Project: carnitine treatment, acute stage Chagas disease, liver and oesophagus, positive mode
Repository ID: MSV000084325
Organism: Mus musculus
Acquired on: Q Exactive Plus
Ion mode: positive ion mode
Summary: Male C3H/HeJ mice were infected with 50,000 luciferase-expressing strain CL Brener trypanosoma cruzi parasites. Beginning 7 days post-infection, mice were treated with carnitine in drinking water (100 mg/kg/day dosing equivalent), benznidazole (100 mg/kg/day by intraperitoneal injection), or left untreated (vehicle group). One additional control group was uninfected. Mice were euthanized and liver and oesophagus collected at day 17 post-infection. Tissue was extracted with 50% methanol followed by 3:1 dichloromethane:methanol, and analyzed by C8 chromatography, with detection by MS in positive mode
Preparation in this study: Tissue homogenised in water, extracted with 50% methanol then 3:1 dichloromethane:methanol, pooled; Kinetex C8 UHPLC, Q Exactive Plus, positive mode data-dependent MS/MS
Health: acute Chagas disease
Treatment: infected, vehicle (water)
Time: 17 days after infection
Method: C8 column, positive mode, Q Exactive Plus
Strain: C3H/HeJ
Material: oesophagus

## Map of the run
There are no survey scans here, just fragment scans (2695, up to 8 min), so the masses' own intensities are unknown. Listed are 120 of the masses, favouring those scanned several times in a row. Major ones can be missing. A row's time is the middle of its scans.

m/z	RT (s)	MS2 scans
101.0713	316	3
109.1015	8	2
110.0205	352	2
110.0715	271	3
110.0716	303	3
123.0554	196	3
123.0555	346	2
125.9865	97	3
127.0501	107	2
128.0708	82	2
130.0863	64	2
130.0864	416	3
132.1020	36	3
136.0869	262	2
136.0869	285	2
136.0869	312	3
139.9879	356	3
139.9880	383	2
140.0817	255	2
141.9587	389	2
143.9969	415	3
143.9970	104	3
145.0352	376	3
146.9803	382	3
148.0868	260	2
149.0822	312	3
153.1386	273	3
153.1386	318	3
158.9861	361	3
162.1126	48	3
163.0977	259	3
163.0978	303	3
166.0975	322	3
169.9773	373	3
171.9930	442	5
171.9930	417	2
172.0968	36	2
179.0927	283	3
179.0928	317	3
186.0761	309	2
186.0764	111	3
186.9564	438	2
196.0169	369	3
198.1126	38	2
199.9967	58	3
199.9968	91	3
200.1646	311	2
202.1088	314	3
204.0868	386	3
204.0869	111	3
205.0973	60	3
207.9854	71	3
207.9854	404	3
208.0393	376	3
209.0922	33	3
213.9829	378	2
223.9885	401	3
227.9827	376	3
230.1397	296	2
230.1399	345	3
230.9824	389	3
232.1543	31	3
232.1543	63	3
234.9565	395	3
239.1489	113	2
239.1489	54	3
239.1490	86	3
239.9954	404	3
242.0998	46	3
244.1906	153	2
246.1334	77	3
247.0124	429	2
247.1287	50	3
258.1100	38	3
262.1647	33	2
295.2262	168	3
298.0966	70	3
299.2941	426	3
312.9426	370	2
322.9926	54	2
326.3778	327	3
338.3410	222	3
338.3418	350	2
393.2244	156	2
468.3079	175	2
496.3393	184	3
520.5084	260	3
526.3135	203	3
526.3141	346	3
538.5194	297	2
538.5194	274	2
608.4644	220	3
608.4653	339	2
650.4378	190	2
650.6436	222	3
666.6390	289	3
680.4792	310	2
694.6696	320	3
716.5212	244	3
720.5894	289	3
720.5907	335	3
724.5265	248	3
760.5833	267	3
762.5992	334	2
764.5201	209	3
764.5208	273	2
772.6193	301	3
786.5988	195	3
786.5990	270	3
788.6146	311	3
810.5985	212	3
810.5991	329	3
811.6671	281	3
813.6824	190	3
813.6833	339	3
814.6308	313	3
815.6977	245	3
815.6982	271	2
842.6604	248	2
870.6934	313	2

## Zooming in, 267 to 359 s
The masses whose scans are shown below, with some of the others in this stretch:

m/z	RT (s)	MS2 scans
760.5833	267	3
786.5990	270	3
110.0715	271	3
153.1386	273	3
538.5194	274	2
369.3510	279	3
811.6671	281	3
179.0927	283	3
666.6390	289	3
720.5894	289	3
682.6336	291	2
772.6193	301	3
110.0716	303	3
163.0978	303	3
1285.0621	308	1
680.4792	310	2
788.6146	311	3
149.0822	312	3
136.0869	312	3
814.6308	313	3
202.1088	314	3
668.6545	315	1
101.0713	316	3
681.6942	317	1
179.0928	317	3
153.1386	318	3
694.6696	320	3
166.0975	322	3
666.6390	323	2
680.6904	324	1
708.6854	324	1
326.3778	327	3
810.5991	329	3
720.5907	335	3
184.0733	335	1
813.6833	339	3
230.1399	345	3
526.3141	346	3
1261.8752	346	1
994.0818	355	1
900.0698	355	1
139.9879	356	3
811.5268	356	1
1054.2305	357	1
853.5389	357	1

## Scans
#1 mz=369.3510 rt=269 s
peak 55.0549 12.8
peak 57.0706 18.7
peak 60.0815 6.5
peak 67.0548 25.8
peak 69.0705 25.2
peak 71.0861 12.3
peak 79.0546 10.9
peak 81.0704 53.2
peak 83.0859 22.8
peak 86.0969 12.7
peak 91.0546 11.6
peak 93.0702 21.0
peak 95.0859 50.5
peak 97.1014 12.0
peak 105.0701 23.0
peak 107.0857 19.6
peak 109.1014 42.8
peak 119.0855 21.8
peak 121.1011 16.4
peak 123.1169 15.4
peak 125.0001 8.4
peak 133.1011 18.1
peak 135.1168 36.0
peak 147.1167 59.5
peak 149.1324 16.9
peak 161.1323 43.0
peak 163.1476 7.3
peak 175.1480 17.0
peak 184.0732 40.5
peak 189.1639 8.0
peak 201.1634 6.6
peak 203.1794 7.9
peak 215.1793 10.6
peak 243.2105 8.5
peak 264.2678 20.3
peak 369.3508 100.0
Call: Level 4: C27H45+.
Peaks:
- 369.3508 C27H45+ (precursor)
- 243.2105 C18H27+
- 215.1793 C16H23+
- 203.1794 C15H23+
- 201.1634 C15H21+
- 189.1639 C14H21+
- 175.1480 C13H19+
- 163.1476 C12H19+
- 161.1323 C12H17+
- 149.1324 C11H17+
- 147.1167 C11H15+
- 135.1168 C10H15+
- 133.1011 C10H13+
- 123.1169 C9H15+
- 121.1011 C9H13+
- 119.0855 C9H11+
- 109.1014 C8H13+
- 107.0857 C8H11+
- 105.0701 C8H9+
- 97.1014 C7H13+
- 95.0859 C7H11+
- 93.0702 C7H9+
- 91.0546 C7H7+
- 83.0859 C6H11+
- 81.0704 C6H9+
- 79.0546 C6H7+
- 71.0861 C5H11+
- 69.0705 C5H9+
- 67.0548 C5H7+
- 57.0706 C4H9+
- 55.0549 C4H7+

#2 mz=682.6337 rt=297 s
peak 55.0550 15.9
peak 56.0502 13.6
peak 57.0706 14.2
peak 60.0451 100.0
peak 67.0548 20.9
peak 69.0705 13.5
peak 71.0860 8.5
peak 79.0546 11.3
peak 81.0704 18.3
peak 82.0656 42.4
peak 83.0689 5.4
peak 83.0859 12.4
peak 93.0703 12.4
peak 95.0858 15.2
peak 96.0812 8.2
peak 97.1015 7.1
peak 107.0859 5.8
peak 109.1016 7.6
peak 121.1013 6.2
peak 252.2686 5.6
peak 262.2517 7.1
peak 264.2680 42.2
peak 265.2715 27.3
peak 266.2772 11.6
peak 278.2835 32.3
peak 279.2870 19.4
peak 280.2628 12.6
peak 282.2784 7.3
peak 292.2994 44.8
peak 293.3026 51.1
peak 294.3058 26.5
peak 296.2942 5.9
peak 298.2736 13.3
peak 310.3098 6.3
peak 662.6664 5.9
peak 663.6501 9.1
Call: Ion formula probably C42H84NO5+.
Peaks:
- 310.3098 C20H40NO+
- 298.2736 C18H36NO2+
- 296.2942 C19H38NO+
- 292.2994 C20H38N+
- 282.2784 C18H36NO+
- 280.2628 C18H34NO+
- 278.2835 C19H36N+
- 264.2680 C18H34N+
- 252.2686 C17H34N+
- 121.1013 C9H13+
- 109.1016 C8H13+
- 107.0859 C8H11+
- 97.1015 C7H13+
- 96.0812 C6H10N+
- 95.0858 C7H11+
- 93.0703 C7H9+
- 83.0859 C6H11+
- 82.0656 C5H8N+
- 81.0704 C6H9+
- 79.0546 C6H7+
- 71.0860 C5H11+
- 69.0705 C5H9+
- 67.0548 C5H7+
- 60.0451 C2H6NO+
- 57.0706 C4H9+
- 56.0502 C3H6N+
- 55.0550 C4H7+

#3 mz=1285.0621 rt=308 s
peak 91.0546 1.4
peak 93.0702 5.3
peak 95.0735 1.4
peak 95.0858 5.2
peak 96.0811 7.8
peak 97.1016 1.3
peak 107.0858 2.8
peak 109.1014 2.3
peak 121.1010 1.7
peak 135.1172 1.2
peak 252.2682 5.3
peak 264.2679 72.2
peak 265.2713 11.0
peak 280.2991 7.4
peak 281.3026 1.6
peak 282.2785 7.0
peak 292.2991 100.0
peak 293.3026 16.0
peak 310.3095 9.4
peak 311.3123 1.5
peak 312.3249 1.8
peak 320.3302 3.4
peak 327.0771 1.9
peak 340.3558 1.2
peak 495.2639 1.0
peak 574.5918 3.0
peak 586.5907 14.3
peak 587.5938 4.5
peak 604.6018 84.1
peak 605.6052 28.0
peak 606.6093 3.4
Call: Small ions: 96.0811 C6H10N+, 95.0858 C7H11+, 93.0702 C7H9+. No confident formula. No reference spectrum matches.

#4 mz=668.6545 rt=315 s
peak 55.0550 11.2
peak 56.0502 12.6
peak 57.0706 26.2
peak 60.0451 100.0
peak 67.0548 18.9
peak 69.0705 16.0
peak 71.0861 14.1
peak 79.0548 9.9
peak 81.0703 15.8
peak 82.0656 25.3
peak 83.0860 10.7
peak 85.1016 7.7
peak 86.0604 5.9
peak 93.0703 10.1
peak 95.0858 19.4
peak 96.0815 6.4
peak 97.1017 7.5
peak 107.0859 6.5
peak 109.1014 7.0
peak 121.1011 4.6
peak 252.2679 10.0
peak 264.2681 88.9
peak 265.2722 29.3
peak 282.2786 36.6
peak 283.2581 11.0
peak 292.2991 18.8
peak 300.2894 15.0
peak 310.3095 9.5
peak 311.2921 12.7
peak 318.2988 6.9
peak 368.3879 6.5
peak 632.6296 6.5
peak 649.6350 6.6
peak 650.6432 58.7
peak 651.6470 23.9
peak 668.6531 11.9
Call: Likely the lipid Cer 42:0;O3 (C42H85NO4, [M+H]+).
Peaks:
- 668.6531 C42H86NO4+ (precursor)
- 650.6432 C42H84NO3+ loss of H2O
- 368.3879 C24H50NO+
- 300.2894 C18H38NO2+
- 292.2991 C20H38N+
- 282.2786 C18H36NO+
- 264.2681 C18H34N+
- 252.2679 C17H34N+
- 121.1011 C9H13+
- 109.1014 C8H13+
- 107.0859 C8H11+
- 97.1017 C7H13+
- 96.0815 C6H10N+
- 95.0858 C7H11+
- 93.0703 C7H9+
- 86.0604 C4H8NO+
- 85.1016 C6H13+
- 83.0860 C6H11+
- 82.0656 C5H8N+
- 81.0703 C6H9+
- 79.0548 C6H7+
- 71.0861 C5H11+
- 69.0705 C5H9+
- 67.0548 C5H7+
- 60.0451 C2H6NO+
- 57.0706 C4H9+
- 56.0502 C3H6N+
- 55.0550 C4H7+

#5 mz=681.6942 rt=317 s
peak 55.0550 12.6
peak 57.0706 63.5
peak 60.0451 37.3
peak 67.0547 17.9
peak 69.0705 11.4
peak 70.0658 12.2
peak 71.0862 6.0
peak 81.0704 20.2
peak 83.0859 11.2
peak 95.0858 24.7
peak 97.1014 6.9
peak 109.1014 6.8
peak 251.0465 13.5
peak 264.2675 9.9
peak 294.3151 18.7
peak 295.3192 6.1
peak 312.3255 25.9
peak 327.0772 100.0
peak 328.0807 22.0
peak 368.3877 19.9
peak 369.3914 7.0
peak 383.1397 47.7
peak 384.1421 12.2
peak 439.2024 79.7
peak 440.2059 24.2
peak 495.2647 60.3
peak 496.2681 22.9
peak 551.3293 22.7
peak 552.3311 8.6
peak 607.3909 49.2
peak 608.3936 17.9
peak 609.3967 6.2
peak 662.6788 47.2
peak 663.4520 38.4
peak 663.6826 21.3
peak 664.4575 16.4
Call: Ion formula probably C44H90NO3+. What was isolated is the M+1 isotope of that ion.

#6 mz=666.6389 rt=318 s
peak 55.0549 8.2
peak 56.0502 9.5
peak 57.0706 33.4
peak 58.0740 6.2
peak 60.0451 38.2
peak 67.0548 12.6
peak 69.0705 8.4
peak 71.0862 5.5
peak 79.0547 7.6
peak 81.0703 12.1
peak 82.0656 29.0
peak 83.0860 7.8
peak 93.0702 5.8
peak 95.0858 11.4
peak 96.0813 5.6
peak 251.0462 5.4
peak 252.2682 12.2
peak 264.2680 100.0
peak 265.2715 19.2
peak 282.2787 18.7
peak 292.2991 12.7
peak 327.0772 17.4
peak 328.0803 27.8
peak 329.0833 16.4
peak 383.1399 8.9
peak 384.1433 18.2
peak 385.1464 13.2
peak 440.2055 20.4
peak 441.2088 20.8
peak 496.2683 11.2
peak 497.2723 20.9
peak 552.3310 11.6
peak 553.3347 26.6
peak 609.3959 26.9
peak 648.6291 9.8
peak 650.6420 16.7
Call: A weak lead: Cer 42:1;O3, C42H83NO4, [M+H]+.
Peaks:
- 648.6291 C42H82NO3+ loss of H2O
- 292.2991 C20H38N+
- 282.2787 C18H36NO+
- 264.2680 C18H34N+
- 252.2682 C17H34N+
- 96.0813 C6H10N+
- 95.0858 C7H11+
- 93.0702 C7H9+
- 83.0860 C6H11+
- 82.0656 C5H8N+
- 81.0703 C6H9+
- 79.0547 C6H7+
- 71.0862 C5H11+
- 69.0705 C5H9+
- 67.0548 C5H7+
- 60.0451 C2H6NO+
- 57.0706 C4H9+
- 56.0502 C3H6N+
- 55.0549 C4H7+

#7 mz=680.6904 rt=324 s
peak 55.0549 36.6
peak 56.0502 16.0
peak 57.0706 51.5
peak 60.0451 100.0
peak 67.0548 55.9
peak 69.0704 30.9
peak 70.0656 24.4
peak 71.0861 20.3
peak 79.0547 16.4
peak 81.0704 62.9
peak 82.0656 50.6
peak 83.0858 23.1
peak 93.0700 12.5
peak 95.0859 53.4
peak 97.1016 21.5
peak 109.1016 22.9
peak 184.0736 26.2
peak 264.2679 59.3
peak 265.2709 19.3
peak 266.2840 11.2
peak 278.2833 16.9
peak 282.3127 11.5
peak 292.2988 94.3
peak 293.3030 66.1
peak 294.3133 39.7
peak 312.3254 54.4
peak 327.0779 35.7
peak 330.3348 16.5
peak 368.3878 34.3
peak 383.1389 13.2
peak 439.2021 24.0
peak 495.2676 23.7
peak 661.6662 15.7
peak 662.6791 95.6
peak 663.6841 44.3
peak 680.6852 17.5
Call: Ion formula probably C44H90NO3+.
Peaks:
- 680.6852 C44H90NO3+ (precursor)
- 662.6791 C44H88NO2+ loss of H2O
- 368.3878 C24H50NO+
- 312.3254 C20H42NO+
- 266.2840 C18H36N+
- 264.2679 C18H34N+
- 109.1016 C8H13+
- 97.1016 C7H13+
- 95.0859 C7H11+
- 93.0700 C7H9+
- 83.0858 C6H11+
- 81.0704 C6H9+
- 79.0547 C6H7+
- 71.0861 C5H11+
- 69.0704 C5H9+
- 67.0548 C5H7+
- 57.0706 C4H9+
- 55.0549 C4H7+

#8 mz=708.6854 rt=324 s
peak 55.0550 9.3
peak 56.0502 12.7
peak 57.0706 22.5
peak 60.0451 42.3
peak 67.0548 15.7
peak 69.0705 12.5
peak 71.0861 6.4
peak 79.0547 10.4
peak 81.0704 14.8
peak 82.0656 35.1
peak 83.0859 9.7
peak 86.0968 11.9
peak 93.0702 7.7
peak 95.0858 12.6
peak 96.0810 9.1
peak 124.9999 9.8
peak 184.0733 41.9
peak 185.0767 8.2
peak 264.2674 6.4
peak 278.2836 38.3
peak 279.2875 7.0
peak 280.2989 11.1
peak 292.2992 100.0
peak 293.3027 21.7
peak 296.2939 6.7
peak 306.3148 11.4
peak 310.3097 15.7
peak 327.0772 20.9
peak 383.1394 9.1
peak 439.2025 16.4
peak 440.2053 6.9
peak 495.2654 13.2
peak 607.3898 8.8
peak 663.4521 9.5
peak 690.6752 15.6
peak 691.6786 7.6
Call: Precursor loses H2O to 690.6752. Small ions: 96.0810 C6H10N+, 95.0858 C7H11+, 93.0702 C7H9+, 86.0968 C5H12N+, 83.0859 C6H11+, 82.0656 C5H8N+, 81.0704 C6H9+, 79.0547 C6H7+, 71.0861 C5H11+, 69.0705 C5H9+, 67.0548 C5H7+, 60.0451 C2H6NO+, 57.0706 C4H9+, 56.0502 C3H6N+, 55.0550 C4H7+. No confident formula. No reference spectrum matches.

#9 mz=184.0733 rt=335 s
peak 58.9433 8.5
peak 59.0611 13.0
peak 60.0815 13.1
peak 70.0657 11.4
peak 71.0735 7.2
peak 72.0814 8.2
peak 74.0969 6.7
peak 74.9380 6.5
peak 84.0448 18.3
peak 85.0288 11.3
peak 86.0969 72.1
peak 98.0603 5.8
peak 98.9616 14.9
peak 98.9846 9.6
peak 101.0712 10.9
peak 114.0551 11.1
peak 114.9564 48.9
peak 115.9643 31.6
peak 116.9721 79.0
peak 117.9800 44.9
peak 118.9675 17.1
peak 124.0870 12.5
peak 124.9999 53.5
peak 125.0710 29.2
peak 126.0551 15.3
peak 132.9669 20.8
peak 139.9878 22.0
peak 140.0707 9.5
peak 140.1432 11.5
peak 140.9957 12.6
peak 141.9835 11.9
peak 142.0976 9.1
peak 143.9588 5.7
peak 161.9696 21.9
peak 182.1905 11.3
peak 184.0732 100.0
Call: Composition C5H15NO4P+; not identified further. May be an in-source fragment. Some main peaks are unassigned, so the spectrum may be mixed.

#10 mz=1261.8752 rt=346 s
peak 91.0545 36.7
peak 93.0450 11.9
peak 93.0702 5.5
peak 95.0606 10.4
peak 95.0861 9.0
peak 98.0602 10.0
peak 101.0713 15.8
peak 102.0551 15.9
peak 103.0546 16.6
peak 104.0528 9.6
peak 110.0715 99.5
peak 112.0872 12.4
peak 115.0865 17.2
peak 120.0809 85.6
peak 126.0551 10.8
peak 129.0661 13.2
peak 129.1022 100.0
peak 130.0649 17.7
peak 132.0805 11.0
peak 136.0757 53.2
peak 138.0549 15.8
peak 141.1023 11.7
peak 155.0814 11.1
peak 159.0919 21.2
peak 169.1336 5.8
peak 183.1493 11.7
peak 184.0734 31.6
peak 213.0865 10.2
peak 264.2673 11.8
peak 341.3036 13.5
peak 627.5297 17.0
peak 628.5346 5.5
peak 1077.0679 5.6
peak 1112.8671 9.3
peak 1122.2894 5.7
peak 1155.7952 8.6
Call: Small ions: 159.0919 C10H11N2+, 132.0805 C9H10N+, 130.0649 C9H8N+, 129.0661 C5H9N2O2+, 120.0809 C8H10N+, 115.0865 C5H11N2O+, 112.0872 C5H10N3+, 110.0715 C5H8N3+, 103.0546 C8H7+, 102.0551 C4H8NO2+, 101.0713 C4H9N2O+, 98.0602 C5H8NO+, 95.0861 C7H11+, 95.0606 C5H7N2+, 93.0702 C7H9+, 93.0450 C5H5N2+, 91.0545 C7H7+. Often a marker: 159.0919 (tryptophan immonium), 130.0649 (indole methylene), 120.0809 (phenylalanine immonium); isomers are possible. No confident formula. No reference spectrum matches.

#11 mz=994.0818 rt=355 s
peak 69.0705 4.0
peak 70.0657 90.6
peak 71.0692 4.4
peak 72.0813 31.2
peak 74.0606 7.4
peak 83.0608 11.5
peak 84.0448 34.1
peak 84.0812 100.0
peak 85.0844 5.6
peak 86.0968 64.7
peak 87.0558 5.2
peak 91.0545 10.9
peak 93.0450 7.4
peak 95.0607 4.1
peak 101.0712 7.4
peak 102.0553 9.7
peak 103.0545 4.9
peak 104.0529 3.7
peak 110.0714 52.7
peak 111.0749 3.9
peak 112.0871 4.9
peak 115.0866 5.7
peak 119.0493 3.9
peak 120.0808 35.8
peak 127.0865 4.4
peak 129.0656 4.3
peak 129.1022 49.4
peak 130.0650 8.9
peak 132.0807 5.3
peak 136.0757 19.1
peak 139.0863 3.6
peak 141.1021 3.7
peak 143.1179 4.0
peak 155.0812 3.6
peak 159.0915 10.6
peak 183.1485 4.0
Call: Small ions: 159.0915 C10H11N2+, 132.0807 C9H10N+, 130.0650 C9H8N+, 120.0808 C8H10N+, 115.0866 C5H11N2O+, 110.0714 C5H8N3+, 102.0553 C4H8NO2+, 101.0712 C4H9N2O+, 93.0450 C5H5N2+, 91.0545 C7H7+, 87.0558 C3H7N2O+, 86.0968 C5H12N+, 84.0812 C5H10N+, 84.0448 C4H6NO+, 83.0608 C4H7N2+, 74.0606 C3H8NO+, 72.0813 C4H10N+, 70.0657 C4H8N+. Often a marker: 120.0808 (phenylalanine immonium), 110.0714 (histidine immonium), 86.0968 (leucine or isoleucine immonium); isomers are possible. No confident formula. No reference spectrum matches.

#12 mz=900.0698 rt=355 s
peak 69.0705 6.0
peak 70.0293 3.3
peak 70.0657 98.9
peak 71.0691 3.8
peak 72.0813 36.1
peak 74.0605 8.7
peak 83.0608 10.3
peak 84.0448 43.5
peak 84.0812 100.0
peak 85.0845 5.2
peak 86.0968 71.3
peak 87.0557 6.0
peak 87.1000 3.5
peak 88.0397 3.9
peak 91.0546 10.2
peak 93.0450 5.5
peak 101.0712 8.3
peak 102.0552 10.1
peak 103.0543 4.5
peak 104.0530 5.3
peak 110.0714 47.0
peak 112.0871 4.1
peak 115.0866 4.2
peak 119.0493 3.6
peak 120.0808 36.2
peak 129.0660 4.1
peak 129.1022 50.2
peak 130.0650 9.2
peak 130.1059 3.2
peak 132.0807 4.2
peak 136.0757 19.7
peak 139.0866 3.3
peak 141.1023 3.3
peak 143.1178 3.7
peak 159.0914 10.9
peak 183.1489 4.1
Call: Small ions: 159.0914 C10H11N2+, 130.0650 C9H8N+, 120.0808 C8H10N+, 110.0714 C5H8N3+, 102.0552 C4H8NO2+, 101.0712 C4H9N2O+, 93.0450 C5H5N2+, 91.0546 C7H7+, 87.0557 C3H7N2O+, 86.0968 C5H12N+, 84.0812 C5H10N+, 84.0448 C4H6NO+, 83.0608 C4H7N2+, 74.0605 C3H8NO+, 72.0813 C4H10N+, 70.0657 C4H8N+, 69.0705 C5H9+. Often a marker: 120.0808 (phenylalanine immonium), 110.0714 (histidine immonium), 86.0968 (leucine or isoleucine immonium); isomers are possible. No confident formula. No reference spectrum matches.

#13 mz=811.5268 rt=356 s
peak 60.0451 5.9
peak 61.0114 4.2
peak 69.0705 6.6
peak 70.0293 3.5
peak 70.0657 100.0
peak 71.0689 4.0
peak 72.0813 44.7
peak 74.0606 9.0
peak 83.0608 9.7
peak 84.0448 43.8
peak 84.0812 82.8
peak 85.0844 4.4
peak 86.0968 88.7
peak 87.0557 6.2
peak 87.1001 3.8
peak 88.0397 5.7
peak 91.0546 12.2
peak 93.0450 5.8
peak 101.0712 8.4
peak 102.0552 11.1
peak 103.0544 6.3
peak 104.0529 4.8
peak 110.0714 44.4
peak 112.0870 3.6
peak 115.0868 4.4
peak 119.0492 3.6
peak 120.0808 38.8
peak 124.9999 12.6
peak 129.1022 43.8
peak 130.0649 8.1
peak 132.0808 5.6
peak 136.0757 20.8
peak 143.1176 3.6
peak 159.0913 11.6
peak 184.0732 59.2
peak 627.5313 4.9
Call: Small ions: 159.0913 C10H11N2+, 132.0808 C9H10N+, 130.0649 C9H8N+, 120.0808 C8H10N+, 110.0714 C5H8N3+, 103.0544 C8H7+, 102.0552 C4H8NO2+, 101.0712 C4H9N2O+, 93.0450 C5H5N2+, 91.0546 C7H7+, 88.0397 C3H6NO2+, 87.0557 C3H7N2O+, 86.0968 C5H12N+, 84.0812 C5H10N+, 84.0448 C4H6NO+, 83.0608 C4H7N2+, 74.0606 C3H8NO+, 72.0813 C4H10N+, 70.0657 C4H8N+, 69.0705 C5H9+, 60.0451 C2H6NO+. Often a marker: 120.0808 (phenylalanine immonium), 110.0714 (histidine immonium), 84.0812 (lysine or pipecolate immonium); isomers are possible. No confident formula. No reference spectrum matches.

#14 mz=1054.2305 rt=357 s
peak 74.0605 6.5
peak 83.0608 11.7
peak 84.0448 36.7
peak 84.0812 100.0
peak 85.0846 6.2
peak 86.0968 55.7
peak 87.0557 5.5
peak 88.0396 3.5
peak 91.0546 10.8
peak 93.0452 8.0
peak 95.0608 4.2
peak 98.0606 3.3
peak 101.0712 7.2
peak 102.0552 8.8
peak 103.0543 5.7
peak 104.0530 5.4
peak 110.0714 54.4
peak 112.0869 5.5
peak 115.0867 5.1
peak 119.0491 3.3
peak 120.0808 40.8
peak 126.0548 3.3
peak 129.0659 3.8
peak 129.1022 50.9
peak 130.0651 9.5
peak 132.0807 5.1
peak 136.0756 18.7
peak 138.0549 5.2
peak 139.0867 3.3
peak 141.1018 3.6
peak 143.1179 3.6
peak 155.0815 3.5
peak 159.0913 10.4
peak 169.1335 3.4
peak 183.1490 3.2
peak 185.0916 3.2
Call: Small ions: 159.0913 C10H11N2+, 132.0807 C9H10N+, 130.0651 C9H8N+, 120.0808 C8H10N+, 115.0867 C5H11N2O+, 112.0869 C5H10N3+, 110.0714 C5H8N3+, 103.0543 C8H7+, 102.0552 C4H8NO2+, 101.0712 C4H9N2O+, 93.0452 C5H5N2+, 91.0546 C7H7+, 87.0557 C3H7N2O+, 86.0968 C5H12N+, 84.0812 C5H10N+, 84.0448 C4H6NO+, 83.0608 C4H7N2+, 74.0605 C3H8NO+. Often a marker: 120.0808 (phenylalanine immonium), 110.0714 (histidine immonium), 86.0968 (leucine or isoleucine immonium); isomers are possible. No confident formula. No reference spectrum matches.

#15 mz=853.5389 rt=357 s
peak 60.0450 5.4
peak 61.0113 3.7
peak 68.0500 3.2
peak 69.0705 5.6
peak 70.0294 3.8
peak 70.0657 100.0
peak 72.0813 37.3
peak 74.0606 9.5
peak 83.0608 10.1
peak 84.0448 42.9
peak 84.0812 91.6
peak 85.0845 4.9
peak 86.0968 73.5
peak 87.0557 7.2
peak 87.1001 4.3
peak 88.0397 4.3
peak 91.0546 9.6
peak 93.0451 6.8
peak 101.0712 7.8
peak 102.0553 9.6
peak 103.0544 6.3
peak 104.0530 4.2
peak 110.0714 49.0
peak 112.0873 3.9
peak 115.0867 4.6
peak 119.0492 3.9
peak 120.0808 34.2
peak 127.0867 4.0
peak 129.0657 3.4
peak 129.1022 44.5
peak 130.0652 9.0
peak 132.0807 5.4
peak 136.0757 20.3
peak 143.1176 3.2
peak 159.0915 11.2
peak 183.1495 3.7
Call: Small ions: 159.0915 C10H11N2+, 132.0807 C9H10N+, 130.0652 C9H8N+, 120.0808 C8H10N+, 110.0714 C5H8N3+, 103.0544 C8H7+, 102.0553 C4H8NO2+, 101.0712 C4H9N2O+, 93.0451 C5H5N2+, 91.0546 C7H7+, 87.0557 C3H7N2O+, 86.0968 C5H12N+, 84.0812 C5H10N+, 84.0448 C4H6NO+, 83.0608 C4H7N2+, 74.0606 C3H8NO+, 72.0813 C4H10N+, 70.0657 C4H8N+, 69.0705 C5H9+, 60.0450 C2H6NO+. Often a marker: 120.0808 (phenylalanine immonium), 110.0714 (histidine immonium), 86.0968 (leucine or isoleucine immonium); isomers are possible. No confident formula. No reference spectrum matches.

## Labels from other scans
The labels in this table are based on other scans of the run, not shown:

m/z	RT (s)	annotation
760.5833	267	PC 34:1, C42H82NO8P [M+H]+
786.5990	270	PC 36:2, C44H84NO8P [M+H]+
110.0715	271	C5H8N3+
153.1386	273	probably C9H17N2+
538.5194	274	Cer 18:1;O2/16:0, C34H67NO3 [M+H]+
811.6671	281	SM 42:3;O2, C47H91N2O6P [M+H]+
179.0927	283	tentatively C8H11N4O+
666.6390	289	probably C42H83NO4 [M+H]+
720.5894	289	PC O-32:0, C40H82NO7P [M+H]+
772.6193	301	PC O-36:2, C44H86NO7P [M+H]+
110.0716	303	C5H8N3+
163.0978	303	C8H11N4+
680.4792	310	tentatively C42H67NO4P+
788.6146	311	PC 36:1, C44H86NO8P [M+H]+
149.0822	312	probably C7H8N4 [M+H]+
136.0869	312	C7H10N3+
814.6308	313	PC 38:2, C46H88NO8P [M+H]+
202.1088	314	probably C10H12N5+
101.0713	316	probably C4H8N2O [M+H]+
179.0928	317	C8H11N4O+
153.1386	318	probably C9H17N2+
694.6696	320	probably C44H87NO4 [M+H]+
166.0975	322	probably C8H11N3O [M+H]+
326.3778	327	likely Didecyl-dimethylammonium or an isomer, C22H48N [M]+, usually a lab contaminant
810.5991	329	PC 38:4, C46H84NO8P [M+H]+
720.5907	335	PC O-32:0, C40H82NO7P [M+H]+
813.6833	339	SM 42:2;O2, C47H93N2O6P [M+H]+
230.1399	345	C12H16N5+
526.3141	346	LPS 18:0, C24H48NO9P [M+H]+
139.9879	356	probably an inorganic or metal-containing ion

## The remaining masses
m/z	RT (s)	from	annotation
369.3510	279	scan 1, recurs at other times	C27H45+ (perhaps background, or a peak's tail)
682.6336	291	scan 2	tentatively C42H84NO5+
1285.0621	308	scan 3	unassigned
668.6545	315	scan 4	likely Cer 42:0;O3, C42H85NO4 [M+H]+
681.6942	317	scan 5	perhaps an isotope peak of C44H90NO3+
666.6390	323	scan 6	tentatively Cer 42:1;O3, C42H83NO4 [M+H]+
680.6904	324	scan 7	tentatively C44H90NO3+
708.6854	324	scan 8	unassigned
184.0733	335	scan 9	probably C5H15NO4P+ (the spectrum may be mixed)
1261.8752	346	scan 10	unassigned
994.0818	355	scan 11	unassigned
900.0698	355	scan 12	unassigned
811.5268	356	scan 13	unassigned
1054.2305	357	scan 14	unassigned
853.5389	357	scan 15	unassigned